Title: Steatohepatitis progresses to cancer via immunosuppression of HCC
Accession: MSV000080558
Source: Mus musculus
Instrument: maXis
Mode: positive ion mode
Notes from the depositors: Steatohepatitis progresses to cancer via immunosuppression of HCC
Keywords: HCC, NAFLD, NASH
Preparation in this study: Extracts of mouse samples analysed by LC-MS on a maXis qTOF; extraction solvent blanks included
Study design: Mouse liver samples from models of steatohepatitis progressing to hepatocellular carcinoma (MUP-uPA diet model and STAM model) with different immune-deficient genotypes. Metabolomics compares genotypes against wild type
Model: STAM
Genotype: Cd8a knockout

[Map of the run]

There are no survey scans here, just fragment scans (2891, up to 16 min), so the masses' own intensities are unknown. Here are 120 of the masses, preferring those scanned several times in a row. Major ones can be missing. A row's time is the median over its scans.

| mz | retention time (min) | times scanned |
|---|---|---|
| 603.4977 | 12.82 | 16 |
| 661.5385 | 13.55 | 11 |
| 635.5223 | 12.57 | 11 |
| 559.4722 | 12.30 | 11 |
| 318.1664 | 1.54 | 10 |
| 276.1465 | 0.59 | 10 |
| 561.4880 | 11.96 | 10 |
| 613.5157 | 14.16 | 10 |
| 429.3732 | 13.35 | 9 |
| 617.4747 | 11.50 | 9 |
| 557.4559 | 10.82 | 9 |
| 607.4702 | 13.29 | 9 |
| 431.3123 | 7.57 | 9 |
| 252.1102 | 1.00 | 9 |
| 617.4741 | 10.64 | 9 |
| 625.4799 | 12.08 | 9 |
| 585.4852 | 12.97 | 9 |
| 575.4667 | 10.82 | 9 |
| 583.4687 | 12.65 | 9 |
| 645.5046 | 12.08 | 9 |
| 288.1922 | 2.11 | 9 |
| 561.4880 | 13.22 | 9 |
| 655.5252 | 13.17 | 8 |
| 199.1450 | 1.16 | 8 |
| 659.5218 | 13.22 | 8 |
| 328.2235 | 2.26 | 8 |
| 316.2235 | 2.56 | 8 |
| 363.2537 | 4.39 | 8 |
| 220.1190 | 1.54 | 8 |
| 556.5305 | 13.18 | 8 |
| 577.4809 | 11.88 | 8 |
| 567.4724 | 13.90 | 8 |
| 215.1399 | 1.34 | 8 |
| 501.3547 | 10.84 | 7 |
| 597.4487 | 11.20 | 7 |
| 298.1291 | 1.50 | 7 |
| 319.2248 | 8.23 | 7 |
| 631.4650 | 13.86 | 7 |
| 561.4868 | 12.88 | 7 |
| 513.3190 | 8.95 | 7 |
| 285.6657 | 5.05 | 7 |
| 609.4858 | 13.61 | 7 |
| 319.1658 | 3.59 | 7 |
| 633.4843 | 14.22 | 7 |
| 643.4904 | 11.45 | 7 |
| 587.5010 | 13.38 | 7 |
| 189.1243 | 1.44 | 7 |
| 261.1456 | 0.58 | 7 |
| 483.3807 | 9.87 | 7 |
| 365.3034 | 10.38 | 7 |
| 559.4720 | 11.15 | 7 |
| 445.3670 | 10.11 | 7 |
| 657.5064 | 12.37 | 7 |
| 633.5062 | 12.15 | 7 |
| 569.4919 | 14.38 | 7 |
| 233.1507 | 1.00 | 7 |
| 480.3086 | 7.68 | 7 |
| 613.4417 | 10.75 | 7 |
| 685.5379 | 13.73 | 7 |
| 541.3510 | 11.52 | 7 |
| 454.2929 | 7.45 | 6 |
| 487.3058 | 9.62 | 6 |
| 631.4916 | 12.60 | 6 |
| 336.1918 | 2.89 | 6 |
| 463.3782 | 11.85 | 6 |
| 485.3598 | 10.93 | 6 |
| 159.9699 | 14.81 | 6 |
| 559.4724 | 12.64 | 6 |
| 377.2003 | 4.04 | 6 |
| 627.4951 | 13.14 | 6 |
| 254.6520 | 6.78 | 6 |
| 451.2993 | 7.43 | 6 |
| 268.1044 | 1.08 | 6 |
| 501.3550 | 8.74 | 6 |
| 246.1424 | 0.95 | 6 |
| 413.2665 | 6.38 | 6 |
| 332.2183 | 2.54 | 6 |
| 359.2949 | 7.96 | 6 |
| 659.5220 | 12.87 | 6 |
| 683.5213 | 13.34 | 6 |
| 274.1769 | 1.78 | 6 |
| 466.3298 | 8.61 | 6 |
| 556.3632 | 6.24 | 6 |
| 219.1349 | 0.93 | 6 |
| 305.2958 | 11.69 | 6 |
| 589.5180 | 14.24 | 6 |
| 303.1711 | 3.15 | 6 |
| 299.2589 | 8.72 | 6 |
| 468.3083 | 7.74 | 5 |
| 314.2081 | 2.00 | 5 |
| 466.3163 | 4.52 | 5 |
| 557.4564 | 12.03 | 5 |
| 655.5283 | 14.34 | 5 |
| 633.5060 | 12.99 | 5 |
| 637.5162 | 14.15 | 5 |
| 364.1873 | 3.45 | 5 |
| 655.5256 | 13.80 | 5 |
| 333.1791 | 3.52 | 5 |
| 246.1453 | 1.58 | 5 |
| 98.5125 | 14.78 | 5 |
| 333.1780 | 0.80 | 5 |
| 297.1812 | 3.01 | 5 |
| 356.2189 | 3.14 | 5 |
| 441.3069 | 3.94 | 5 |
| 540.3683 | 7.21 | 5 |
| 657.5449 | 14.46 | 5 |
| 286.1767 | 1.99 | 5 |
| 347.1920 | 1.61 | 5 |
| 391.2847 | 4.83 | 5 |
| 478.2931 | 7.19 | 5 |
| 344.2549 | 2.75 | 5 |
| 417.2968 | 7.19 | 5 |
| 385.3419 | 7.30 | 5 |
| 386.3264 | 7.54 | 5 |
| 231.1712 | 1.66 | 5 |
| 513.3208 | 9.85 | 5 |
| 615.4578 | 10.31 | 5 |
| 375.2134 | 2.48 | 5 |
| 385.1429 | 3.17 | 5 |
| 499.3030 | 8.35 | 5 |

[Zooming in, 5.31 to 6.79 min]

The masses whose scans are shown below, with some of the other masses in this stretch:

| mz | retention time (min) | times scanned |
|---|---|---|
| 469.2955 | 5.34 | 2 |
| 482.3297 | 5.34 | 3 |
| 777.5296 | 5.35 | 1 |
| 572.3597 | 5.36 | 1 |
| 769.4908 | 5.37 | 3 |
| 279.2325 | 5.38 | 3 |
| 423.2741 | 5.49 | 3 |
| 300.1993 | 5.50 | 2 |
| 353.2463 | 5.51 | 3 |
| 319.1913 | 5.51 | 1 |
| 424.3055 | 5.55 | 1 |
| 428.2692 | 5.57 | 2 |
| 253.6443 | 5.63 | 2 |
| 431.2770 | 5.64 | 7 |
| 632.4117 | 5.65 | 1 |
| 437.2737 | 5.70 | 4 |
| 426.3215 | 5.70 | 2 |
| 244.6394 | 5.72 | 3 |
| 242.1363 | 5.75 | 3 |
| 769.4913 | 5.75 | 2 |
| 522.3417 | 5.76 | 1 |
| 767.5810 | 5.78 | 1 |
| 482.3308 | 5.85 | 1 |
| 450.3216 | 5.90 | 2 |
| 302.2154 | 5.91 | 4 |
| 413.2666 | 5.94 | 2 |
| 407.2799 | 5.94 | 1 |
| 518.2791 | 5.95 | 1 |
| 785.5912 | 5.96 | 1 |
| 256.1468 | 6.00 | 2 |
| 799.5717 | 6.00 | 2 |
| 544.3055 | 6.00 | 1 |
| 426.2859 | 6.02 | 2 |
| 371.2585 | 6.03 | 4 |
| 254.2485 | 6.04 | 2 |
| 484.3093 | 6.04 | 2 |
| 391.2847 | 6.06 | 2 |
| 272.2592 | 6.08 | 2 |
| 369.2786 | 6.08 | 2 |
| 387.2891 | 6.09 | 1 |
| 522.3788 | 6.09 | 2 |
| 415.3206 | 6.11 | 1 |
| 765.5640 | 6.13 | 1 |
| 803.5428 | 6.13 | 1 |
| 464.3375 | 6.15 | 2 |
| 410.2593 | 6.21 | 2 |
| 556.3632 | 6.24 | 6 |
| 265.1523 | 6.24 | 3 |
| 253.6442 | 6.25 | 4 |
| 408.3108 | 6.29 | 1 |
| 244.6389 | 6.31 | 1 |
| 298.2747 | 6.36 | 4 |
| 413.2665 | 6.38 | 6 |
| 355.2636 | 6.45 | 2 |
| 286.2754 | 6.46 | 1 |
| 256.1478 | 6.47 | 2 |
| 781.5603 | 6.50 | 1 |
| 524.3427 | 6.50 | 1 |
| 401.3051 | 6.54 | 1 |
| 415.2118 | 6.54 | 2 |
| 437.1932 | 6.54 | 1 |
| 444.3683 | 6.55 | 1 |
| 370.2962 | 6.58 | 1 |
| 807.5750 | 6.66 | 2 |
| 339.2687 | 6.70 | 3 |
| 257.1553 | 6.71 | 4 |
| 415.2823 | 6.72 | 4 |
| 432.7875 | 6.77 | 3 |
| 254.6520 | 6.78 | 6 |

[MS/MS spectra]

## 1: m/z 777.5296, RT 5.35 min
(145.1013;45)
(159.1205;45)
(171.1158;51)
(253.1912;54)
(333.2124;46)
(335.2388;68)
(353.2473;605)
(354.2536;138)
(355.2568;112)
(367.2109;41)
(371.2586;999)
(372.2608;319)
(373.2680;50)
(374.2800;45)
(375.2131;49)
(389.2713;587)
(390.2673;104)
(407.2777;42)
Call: Best ion formula, uncertain: C48H73O8+. Confidence 0.89. Likely class: Steroids and steroid derivatives.
Peaks:
145.1013: C11H13+
171.1158: C13H15+
335.2388: C24H31O+
353.2473: C24H33O2+
367.2109: C20H31O6+
371.2586: C24H35O3+
375.2131: C29H27+
389.2713: C24H37O4+

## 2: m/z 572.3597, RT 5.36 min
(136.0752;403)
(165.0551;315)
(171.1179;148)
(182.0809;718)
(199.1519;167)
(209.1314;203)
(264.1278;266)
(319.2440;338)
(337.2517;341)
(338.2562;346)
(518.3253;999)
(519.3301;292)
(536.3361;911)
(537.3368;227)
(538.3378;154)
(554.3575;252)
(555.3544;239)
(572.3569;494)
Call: C33H49NO7, [M+H]+: Tyr-CA or an isomer (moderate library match). CC(CCC(=O)NC(Cc1ccc(O)cc1)C(=O)O)C1CCC2C3C(O)CC4CC(O)CCC4(C)C3CC(O)C12C Could also be Tyr-aMCA (CC(CCC(=O)NC(Cc1ccc(O)cc1)C(=O)O)C1CCC2C3C(O)C(O)C4CC(O)CCC4(C)C3CCC12C).
Peaks:
136.0752: C8H10NO+
165.0551: C9H9O3+
171.1179: C13H15+
182.0809: C9H12NO3+
209.1314: C16H17+
319.2440: C24H31+
337.2517: C24H33O+
338.2562: C16H36NO6+
518.3253: C33H44NO4+
536.3361: C33H46NO5+
572.3569: C33H50NO7+ (precursor)

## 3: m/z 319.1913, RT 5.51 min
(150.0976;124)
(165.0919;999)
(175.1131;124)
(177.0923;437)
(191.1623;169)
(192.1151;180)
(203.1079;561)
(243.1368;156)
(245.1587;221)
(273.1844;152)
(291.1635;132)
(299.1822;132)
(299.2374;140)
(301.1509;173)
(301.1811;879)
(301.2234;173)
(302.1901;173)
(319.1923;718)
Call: Ion formula C19H27O4+; adduct and structure open. Confidence 0.92.
Peaks:
165.0919: C10H13O2+
175.1131: C12H15O+
177.0923: C11H13O2+
203.1079: C13H15O2+
243.1368: C16H19O2+
273.1844: C18H25O2+
301.1811: C19H25O3+
319.1923: C19H27O4+ (precursor)

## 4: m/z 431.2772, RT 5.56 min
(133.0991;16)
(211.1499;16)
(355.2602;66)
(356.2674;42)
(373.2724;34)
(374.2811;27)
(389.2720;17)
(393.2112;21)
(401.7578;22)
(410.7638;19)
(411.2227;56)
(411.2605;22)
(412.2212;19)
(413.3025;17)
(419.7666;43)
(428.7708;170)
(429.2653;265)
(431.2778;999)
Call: Ion formula C24H40NaO5+; adduct and structure open.

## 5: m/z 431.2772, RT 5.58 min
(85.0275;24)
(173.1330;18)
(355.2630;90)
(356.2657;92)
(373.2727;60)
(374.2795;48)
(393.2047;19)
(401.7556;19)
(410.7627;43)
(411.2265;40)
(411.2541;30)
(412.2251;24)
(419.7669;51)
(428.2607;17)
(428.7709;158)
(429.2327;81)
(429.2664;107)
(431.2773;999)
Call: Best ion formula, uncertain: C24H40NaO5+.

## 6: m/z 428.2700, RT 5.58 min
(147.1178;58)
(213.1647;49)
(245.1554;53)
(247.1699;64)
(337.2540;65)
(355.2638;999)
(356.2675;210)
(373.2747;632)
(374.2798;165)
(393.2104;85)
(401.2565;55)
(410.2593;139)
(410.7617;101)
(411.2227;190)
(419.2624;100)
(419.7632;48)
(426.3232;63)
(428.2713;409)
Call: Precursor loses H2O to 410.2593. Small ions: 147.1178 C11H15+.

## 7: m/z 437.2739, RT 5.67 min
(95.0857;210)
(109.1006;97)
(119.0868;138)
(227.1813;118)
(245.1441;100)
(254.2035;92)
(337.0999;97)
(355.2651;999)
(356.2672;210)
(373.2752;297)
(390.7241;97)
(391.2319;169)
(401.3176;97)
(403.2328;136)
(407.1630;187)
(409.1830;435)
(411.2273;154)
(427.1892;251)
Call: Precursor loses C2H6O to 391.2319.

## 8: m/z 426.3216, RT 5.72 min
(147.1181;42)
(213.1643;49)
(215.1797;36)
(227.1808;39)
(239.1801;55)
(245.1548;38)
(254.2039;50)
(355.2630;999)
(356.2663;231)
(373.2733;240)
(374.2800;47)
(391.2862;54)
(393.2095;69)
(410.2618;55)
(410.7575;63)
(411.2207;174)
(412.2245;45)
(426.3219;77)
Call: Ion C24H44NO5+, likely [M+NH4]+ of C24H40O5; structure open. Confidence 0.83. Likely class: Steroids and steroid derivatives. A better scan would help confirm this.
Ranked candidates for C24H40O5 [M+NH4]+:
cholic acid, CC(CCC(=O)O)C1CCC2C3C(O)CC4CC(O)CCC4(C)C3CC(O)C12C (0.09)
1,3,12-Trihydroxycholan-24-oic acid, CC(CCC(=O)O)C1CCC2C3CCC4CC(O)CC(O)C4(C)C3CC(O)C12C (0.05)
1beta,3alpha,7alpha-Trihydroxy-5beta-cholan-24-oic Acid, CC(CCC(=O)O)C1CCC2C3C(O)CC4CC(O)CC(O)C4(C)C3CCC12C (0.04)
avicholic acid, CC(CCC(=O)O)C1C(O)CC2C3C(O)CC4CC(O)CCC4(C)C3CCC21C (0.03)
not listed (0.79)
Peaks:
147.1181: C11H15+
213.1643: C16H21+
355.2630: C24H35O2+
373.2733: C24H37O3+
391.2862: C24H39O4+
426.3219: C24H44NO5+ (precursor)

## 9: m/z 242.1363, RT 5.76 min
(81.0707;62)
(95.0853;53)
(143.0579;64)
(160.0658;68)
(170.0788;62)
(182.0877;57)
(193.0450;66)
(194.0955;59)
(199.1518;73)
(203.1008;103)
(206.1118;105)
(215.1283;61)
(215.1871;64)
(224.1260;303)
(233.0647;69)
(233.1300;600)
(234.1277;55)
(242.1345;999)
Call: Precursor loses H2O to 224.1260.

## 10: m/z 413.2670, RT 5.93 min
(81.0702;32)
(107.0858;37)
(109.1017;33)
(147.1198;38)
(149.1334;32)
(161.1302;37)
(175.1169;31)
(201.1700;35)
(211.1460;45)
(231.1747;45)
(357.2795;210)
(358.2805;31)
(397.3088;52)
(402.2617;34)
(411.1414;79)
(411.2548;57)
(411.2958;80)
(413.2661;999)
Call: Ion C24H38NaO4+, likely [M+Na]+ of C24H38O4; structure open. A better scan would help confirm this. Confidence 0.78.
Ranked candidates for C24H38O4 [M+Na]+:
3a,7k-chenodeoxy-cholic-acid, CC(CCC(=O)O)C1CCC2C3C(=O)CC4CC(O)CCC4(C)C3CCC12C (0.19)
12-Ketolithocholic acid, CC(CCC(=O)O)C1CCC2C3CCC4CC(O)CCC4(C)C3CC(=O)C12C (0.06)
12alpha-hydroxy-3-oxo-5beta-cholan-24-oate, CC(CCC(=O)O)C1CCC2C3CCC4CC(=O)CCC4(C)C3CC(O)C12C (0.05)
Apocholic acid, CC(CCC(=O)O)C1CCC2=C3CCC4CC(O)CCC4(C)C3CC(O)C21C (0.05)
7alpha-hydroxy-3-oxo-5beta-cholan-24-oate, CC(CCC(=O)O)C1CCC2C3C(O)CC4CC(=O)CCC4(C)C3CCC12C (0.04)
not listed (0.61)
Peaks:
81.0702: C6H9+
107.0858: C8H11+
109.1017: C8H13+
149.1334: C11H17+
413.2661: C24H38NaO4+ (precursor)

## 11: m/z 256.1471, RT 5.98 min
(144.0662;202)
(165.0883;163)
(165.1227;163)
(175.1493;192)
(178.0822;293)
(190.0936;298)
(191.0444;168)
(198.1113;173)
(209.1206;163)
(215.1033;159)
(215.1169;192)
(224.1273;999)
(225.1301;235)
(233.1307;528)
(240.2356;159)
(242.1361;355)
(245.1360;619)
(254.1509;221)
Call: Small ions: 165.1227 C6H17N2O3+.

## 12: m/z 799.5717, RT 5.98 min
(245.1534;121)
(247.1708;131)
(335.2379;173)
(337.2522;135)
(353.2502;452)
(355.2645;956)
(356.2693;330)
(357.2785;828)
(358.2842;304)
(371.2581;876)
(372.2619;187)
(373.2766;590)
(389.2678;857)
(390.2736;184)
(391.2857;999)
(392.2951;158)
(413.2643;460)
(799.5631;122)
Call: Best ion formula, uncertain: C48H79O9+. Another ion of the same compound would help confirm this. Confidence 0.52.
Peaks:
245.1534: C16H21O2+
247.1708: C16H23O2+
335.2379: C24H31O+
337.2522: C24H33O+
353.2502: C24H33O2+
355.2645: C24H35O2+
357.2785: C24H37O2+
371.2581: C24H35O3+
373.2766: C24H37O3+
389.2678: C24H37O4+
391.2857: C24H39O4+

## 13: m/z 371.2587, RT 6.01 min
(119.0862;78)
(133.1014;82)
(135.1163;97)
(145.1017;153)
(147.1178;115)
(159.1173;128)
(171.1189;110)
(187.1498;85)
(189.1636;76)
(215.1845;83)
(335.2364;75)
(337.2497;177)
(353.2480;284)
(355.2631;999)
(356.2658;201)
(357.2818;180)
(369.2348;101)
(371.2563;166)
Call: Best ion formula, uncertain: C24H35O3+.

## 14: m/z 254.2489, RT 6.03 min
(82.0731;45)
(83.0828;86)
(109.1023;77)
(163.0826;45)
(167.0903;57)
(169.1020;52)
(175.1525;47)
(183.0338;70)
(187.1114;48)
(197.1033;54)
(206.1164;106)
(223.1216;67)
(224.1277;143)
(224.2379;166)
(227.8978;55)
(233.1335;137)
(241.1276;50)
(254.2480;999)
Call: Best ion formula, uncertain: C16H32NO+. A better scan would help confirm this.

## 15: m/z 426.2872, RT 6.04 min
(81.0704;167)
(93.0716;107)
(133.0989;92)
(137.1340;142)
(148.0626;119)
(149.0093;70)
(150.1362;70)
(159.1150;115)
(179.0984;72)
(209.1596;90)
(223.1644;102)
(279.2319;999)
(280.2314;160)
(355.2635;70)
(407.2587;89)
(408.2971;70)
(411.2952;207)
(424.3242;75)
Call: Best ion formula, uncertain: C23H40NO6+. A better scan would help confirm this. Confidence 0.75.
Peaks:
81.0704: C6H9+
93.0716: C7H9+
137.1340: C10H17+
149.0093: C4H5O6+
279.2319: C18H31O2+

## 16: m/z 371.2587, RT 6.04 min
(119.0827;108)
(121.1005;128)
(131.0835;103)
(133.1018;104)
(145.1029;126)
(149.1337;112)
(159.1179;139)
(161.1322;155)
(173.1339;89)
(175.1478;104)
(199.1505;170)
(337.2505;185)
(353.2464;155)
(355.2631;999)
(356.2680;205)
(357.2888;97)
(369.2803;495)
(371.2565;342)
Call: Ion formula C24H35O3+; adduct and structure open.

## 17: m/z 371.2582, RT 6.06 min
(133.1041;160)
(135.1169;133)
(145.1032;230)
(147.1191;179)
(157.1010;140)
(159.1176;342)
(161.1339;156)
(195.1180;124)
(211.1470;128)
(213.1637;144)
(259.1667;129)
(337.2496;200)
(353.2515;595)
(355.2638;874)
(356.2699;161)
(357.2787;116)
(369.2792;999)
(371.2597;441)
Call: Ion formula C24H35O3+; adduct and structure open.

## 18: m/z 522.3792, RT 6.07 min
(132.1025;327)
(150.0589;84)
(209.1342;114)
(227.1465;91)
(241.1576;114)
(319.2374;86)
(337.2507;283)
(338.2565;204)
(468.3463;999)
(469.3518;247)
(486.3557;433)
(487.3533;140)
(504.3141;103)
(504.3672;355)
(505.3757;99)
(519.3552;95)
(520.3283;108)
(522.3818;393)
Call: Likely Leucocholic acid, CC(C)CC(NC(=O)CCC(C)C1CCC2C3C(O)CC4CC(O)CCC4(C)C3CC(O)C12C)C(=O)O or a close isomer (C30H51NO6, [M+H]+). Confidence 0.84. Likely class: Steroids and steroid derivatives.
Ranked candidates for C30H51NO6 [M+H]+:
Leucocholic acid, CC(C)CC(NC(=O)CCC(C)C1CCC2C3C(O)CC4CC(O)CCC4(C)C3CC(O)C12C)C(=O)O (0.31)
Ile-CA, CCC(C)C(NC(=O)CCC(C)C1CCC2C3C(O)CC4CC(O)CCC4(C)C3CC(O)C12C)C(=O)O (0.09)
CC(CCC(=O)NCCCCCC(=O)O)C1CCC2C3C(O)CC4CC(O)CCC4(C)C3CC(O)C12C (0.07)
not listed (0.53)
Peaks:
132.1025: C6H14NO2+
209.1342: C16H17+
241.1576: C17H21O+
338.2565: C16H36NO6+
468.3463: C30H46NO3+
486.3557: C30H48NO4+
504.3672: C30H50NO5+
522.3818: C30H52NO6+ (precursor)

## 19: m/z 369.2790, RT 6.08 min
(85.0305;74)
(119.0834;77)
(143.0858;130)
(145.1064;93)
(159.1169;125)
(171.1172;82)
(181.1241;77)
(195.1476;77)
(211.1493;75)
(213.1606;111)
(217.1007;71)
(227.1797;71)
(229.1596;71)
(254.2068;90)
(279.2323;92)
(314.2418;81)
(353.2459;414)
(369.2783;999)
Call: Best ion formula, uncertain: C25H37O2+. Confidence 0.57.
Peaks:
143.0858: C11H11+
159.1169: C12H15+
171.1172: C13H15+
181.1241: C11H17O2+
211.1493: C16H19+
227.1797: C17H23+
229.1596: C16H21O+
279.2323: C18H31O2+
353.2459: C24H33O2+
369.2783: C25H37O2+ (precursor)

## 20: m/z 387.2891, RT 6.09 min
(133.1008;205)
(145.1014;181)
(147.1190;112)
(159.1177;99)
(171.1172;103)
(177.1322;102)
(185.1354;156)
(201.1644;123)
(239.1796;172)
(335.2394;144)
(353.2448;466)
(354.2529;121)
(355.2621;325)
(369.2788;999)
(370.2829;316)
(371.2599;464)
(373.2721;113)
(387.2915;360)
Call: Ion formula C25H39O3+; adduct and structure open. Confidence 0.97. Likely class: Steroids and steroid derivatives.
Peaks:
133.1008: C10H13+
145.1014: C11H13+
159.1177: C12H15+
171.1172: C13H15+
201.1644: C15H21+
239.1796: C18H23+
335.2394: C24H31O+
353.2448: C24H33O2+
355.2621: C24H35O2+
369.2788: C25H37O2+
371.2599: C24H35O3+
373.2721: C24H37O3+
387.2915: C25H39O3+ (precursor)

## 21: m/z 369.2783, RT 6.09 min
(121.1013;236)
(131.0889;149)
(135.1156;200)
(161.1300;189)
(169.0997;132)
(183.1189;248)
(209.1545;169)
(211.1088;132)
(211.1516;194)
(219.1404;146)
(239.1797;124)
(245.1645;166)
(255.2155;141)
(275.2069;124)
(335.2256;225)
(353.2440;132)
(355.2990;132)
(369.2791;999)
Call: Ion formula C25H37O2+; adduct and structure open. Another ion of the same compound would help confirm this.

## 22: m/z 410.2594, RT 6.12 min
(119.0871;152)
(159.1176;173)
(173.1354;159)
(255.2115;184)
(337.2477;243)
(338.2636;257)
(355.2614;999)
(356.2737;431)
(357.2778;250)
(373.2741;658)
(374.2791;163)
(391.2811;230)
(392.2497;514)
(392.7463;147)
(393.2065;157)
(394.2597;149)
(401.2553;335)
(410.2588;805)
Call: Precursor loses H2O to 392.2497. Small ions: 159.1176 C12H15+.

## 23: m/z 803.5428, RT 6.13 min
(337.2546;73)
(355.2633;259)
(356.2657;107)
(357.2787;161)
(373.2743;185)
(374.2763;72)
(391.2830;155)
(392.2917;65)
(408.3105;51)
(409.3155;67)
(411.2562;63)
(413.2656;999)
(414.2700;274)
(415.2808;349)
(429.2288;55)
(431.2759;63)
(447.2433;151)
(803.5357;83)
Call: Ion formula C48H76NaO8+; adduct and structure open. Confidence 1.00. Likely class: Steroids and steroid derivatives.
Peaks:
337.2546: C24H33O+
409.3155: C21H45O7+
411.2562: C26H35O4+
447.2433: C25H35O7+
803.5357: C48H76NaO8+ (precursor)

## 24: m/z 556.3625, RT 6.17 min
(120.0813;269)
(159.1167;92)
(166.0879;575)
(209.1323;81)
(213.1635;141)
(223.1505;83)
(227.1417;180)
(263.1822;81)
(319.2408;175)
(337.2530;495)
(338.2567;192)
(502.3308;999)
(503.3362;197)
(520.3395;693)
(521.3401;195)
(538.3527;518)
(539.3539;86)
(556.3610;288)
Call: Level 3: C33H49NO6 | [M+H]+ | Phe-CA or isomer | CC(CCC(=O)NC(Cc1ccccc1)C(=O)O)C1CCC2C3C(O)CC4CC(O)CCC4(C)C3CC(O)C12C Alternative with the same formula: Phe-gMCA (CC(CCC(=O)NC(Cc1ccccc1)C(=O)O)C1CCC2C3C(O)C(O)C4CC(O)CCC4(C)C3CCC12C).
Peaks:
120.0813: C8H10N+
159.1167: C12H15+
166.0879: C9H12NO2+
209.1323: C16H17+
213.1635: C16H21+
223.1505: C17H19+
227.1417: C16H19O+
319.2408: C24H31+
337.2530: C24H33O+
502.3308: C33H44NO3+
520.3395: C33H46NO4+
556.3610: C33H50NO6+ (precursor)

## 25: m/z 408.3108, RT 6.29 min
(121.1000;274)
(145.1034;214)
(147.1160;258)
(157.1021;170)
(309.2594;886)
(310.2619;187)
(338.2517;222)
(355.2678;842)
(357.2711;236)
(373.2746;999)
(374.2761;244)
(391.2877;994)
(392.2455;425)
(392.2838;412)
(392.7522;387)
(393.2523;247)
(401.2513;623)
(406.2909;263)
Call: Ion formula C24H42NO4+; adduct and structure open. Confidence 0.99. Likely class: Steroids and steroid derivatives.
Peaks:
121.1000: C9H13+
147.1160: C11H15+
157.1021: C12H13+
309.2594: C23H33+
338.2517: C23H32NO+
373.2746: C24H37O3+
391.2877: C24H39O4+
392.2838: C23H38NO4+

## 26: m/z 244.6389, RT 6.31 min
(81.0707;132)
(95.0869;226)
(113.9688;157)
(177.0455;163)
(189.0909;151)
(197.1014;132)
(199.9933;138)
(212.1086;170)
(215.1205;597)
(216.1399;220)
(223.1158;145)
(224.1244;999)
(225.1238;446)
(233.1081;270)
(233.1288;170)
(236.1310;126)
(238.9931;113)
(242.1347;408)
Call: Not annotated.

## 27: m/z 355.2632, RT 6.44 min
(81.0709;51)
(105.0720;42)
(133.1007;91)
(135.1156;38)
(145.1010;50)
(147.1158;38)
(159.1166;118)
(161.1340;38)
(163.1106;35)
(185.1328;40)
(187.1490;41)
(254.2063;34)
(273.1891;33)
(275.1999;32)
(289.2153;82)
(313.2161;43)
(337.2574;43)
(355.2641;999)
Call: Ion formula C24H35O2+; adduct and structure open. Confidence 1.00. Likely class: Steroids and steroid derivatives.
Peaks:
81.0709: C6H9+
133.1007: C10H13+
135.1156: C10H15+
145.1010: C11H13+
147.1158: C11H15+
159.1166: C12H15+
161.1340: C12H17+
163.1106: C11H15O+
185.1328: C14H17+
187.1490: C14H19+
275.1999: C18H27O2+
289.2153: C19H29O2+
313.2161: C21H29O2+
355.2641: C24H35O2+ (precursor)

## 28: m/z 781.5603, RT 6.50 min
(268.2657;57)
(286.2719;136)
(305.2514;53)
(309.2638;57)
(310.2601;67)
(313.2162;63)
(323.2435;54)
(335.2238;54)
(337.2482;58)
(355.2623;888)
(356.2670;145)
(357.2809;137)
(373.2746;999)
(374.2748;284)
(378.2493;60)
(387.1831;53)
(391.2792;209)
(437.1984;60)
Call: Ion formula C48H77O8+; adduct and structure open. Confidence 0.93. Likely class: Steroids and steroid derivatives.
Peaks:
305.2514: C20H33O2+
313.2162: C21H29O2+
323.2435: C16H35O6+
335.2238: C20H31O4+
355.2623: C24H35O2+
357.2809: C24H37O2+
373.2746: C24H37O3+
387.1831: C22H27O6+

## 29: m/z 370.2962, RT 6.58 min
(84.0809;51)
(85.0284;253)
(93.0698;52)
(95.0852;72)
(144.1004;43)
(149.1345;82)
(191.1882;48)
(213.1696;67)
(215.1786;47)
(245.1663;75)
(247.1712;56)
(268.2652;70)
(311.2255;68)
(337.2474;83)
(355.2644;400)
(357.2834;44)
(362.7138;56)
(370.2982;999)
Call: Lipid: CAR 14:1 (C21H39NO4, [M+H]+). The chain is known only by its carbons and double bonds.
Peaks:
84.0809: C5H10N+
85.0284: C4H5O2+
93.0698: C7H9+
95.0852: C7H11+
268.2652: C17H34NO+
311.2255: C18H31O4+
370.2982: C21H40NO4+ (precursor)

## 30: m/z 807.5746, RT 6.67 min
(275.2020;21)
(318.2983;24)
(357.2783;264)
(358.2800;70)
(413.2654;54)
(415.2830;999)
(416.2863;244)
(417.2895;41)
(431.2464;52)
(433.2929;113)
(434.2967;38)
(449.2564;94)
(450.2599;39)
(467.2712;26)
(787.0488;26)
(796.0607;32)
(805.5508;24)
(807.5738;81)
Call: Ion formula C48H80NaO8+; adduct and structure open. Confidence 1.00. Likely class: Steroids and steroid derivatives.
Peaks:
431.2464: C25H35O6+
807.5738: C48H80NaO8+ (precursor)

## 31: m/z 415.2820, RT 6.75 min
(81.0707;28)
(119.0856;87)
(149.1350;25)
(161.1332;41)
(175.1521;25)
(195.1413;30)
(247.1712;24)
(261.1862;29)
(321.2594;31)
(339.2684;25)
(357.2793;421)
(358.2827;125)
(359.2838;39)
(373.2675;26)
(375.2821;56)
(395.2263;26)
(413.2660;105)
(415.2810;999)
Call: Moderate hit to Deoxycholic acid, C1(C(C)CCC(=O)O)CCC2C3CCC4CC(O)CCC4(C)C3CC(O)C12C; C24H40O4 as [M+Na]+. The formula is firmer than the structure. Class: Steroids and steroid derivatives.
Peaks:
81.0707: C6H9+
119.0856: C9H11+
161.1332: C12H17+
247.1712: C16H23O2+
415.2810: C24H40NaO4+ (precursor)

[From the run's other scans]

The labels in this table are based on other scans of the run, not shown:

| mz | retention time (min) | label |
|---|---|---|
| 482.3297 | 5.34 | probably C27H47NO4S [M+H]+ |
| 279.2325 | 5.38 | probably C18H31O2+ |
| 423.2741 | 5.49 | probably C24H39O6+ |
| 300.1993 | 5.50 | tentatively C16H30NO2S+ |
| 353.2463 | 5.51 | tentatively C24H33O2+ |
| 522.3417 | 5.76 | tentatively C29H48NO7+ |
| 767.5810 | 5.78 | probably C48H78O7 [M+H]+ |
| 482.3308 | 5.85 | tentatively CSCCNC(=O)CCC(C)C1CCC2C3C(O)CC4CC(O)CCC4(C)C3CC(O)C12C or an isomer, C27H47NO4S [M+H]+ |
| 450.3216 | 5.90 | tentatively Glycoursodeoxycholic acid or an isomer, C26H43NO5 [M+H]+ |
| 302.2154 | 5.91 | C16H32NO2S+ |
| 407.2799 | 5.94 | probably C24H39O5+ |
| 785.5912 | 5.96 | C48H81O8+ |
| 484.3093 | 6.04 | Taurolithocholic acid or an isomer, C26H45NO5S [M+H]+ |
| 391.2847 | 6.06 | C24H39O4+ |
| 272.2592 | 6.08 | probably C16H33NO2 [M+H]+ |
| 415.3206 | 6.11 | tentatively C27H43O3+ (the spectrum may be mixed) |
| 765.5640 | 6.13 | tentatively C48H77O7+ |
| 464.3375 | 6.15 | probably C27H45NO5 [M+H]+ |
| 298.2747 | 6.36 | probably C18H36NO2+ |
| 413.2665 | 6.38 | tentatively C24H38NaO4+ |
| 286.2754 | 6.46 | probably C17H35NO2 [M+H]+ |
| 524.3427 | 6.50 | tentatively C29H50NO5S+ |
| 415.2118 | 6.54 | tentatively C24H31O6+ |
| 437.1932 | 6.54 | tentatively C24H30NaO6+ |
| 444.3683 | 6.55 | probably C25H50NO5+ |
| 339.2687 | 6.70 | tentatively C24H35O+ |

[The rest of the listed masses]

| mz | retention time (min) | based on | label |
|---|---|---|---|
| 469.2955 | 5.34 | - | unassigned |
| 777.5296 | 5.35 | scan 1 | tentatively C48H73O8+ |
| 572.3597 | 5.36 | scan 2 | tentatively Tyr-CA or an isomer, C33H49NO7 [M+H]+ |
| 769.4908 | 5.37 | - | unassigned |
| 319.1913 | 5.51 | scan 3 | C19H27O4+ |
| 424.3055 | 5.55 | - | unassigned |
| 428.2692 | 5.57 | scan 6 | unassigned |
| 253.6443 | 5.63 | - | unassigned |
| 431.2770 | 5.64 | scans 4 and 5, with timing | probably [M+Na]+ of the molecule that gives 426.3215 (C24H40O5) |
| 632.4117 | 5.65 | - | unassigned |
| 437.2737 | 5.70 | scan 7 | unassigned |
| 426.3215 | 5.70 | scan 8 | probably C24H40O5 [M+NH4]+ |
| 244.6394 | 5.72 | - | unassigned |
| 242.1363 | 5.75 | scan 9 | unassigned |
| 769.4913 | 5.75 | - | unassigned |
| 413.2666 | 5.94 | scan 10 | probably C24H38O4 [M+Na]+ |
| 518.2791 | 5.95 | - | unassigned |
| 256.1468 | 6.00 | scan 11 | unassigned |
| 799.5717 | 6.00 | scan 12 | tentatively C48H79O9+ |
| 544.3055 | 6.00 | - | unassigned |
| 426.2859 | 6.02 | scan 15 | tentatively C23H40NO6+ |
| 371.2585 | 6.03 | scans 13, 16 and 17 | tentatively C24H35O3+ |
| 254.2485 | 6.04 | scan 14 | tentatively C16H32NO+ |
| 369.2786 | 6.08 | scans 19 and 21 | tentatively C25H37O2+ |
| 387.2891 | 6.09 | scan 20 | C25H39O3+ |
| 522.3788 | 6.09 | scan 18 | likely Leucocholic acid or an isomer, C30H51NO6 [M+H]+ |
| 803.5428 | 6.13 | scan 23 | C48H76NaO8+ |
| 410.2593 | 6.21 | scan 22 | unassigned |
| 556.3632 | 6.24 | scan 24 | tentatively Phe-CA or an isomer, C33H49NO6 [M+H]+ |
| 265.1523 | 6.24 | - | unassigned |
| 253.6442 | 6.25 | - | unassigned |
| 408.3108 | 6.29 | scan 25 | C24H42NO4+ |
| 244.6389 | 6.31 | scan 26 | unassigned |
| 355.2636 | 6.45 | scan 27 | C24H35O2+ |
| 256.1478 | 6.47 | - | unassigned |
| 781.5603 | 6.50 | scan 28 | C48H77O8+ |
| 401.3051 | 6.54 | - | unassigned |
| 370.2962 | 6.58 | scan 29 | CAR 14:1, C21H39NO4 [M+H]+ |
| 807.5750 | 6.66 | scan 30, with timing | probably [2M+Na]+ of the molecule that gives 415.2823 (tentatively Deoxycholic acid or an isomer) |
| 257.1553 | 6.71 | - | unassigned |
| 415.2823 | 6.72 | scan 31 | tentatively Deoxycholic acid or an isomer, C24H40O4 [M+Na]+ |
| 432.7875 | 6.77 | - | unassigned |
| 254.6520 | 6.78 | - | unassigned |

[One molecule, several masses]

- At 5.70 min, 2 masses probably come from one molecule, C24H40O5: 426.3215 [M+NH4]+ and 431.2770 [M+Na]+.
- At 6.72 min, 2 masses probably come from one molecule, tentatively Deoxycholic acid or an isomer (C24H40O4): 415.2823 [M+Na]+ and 807.5750 [2M+Na]+.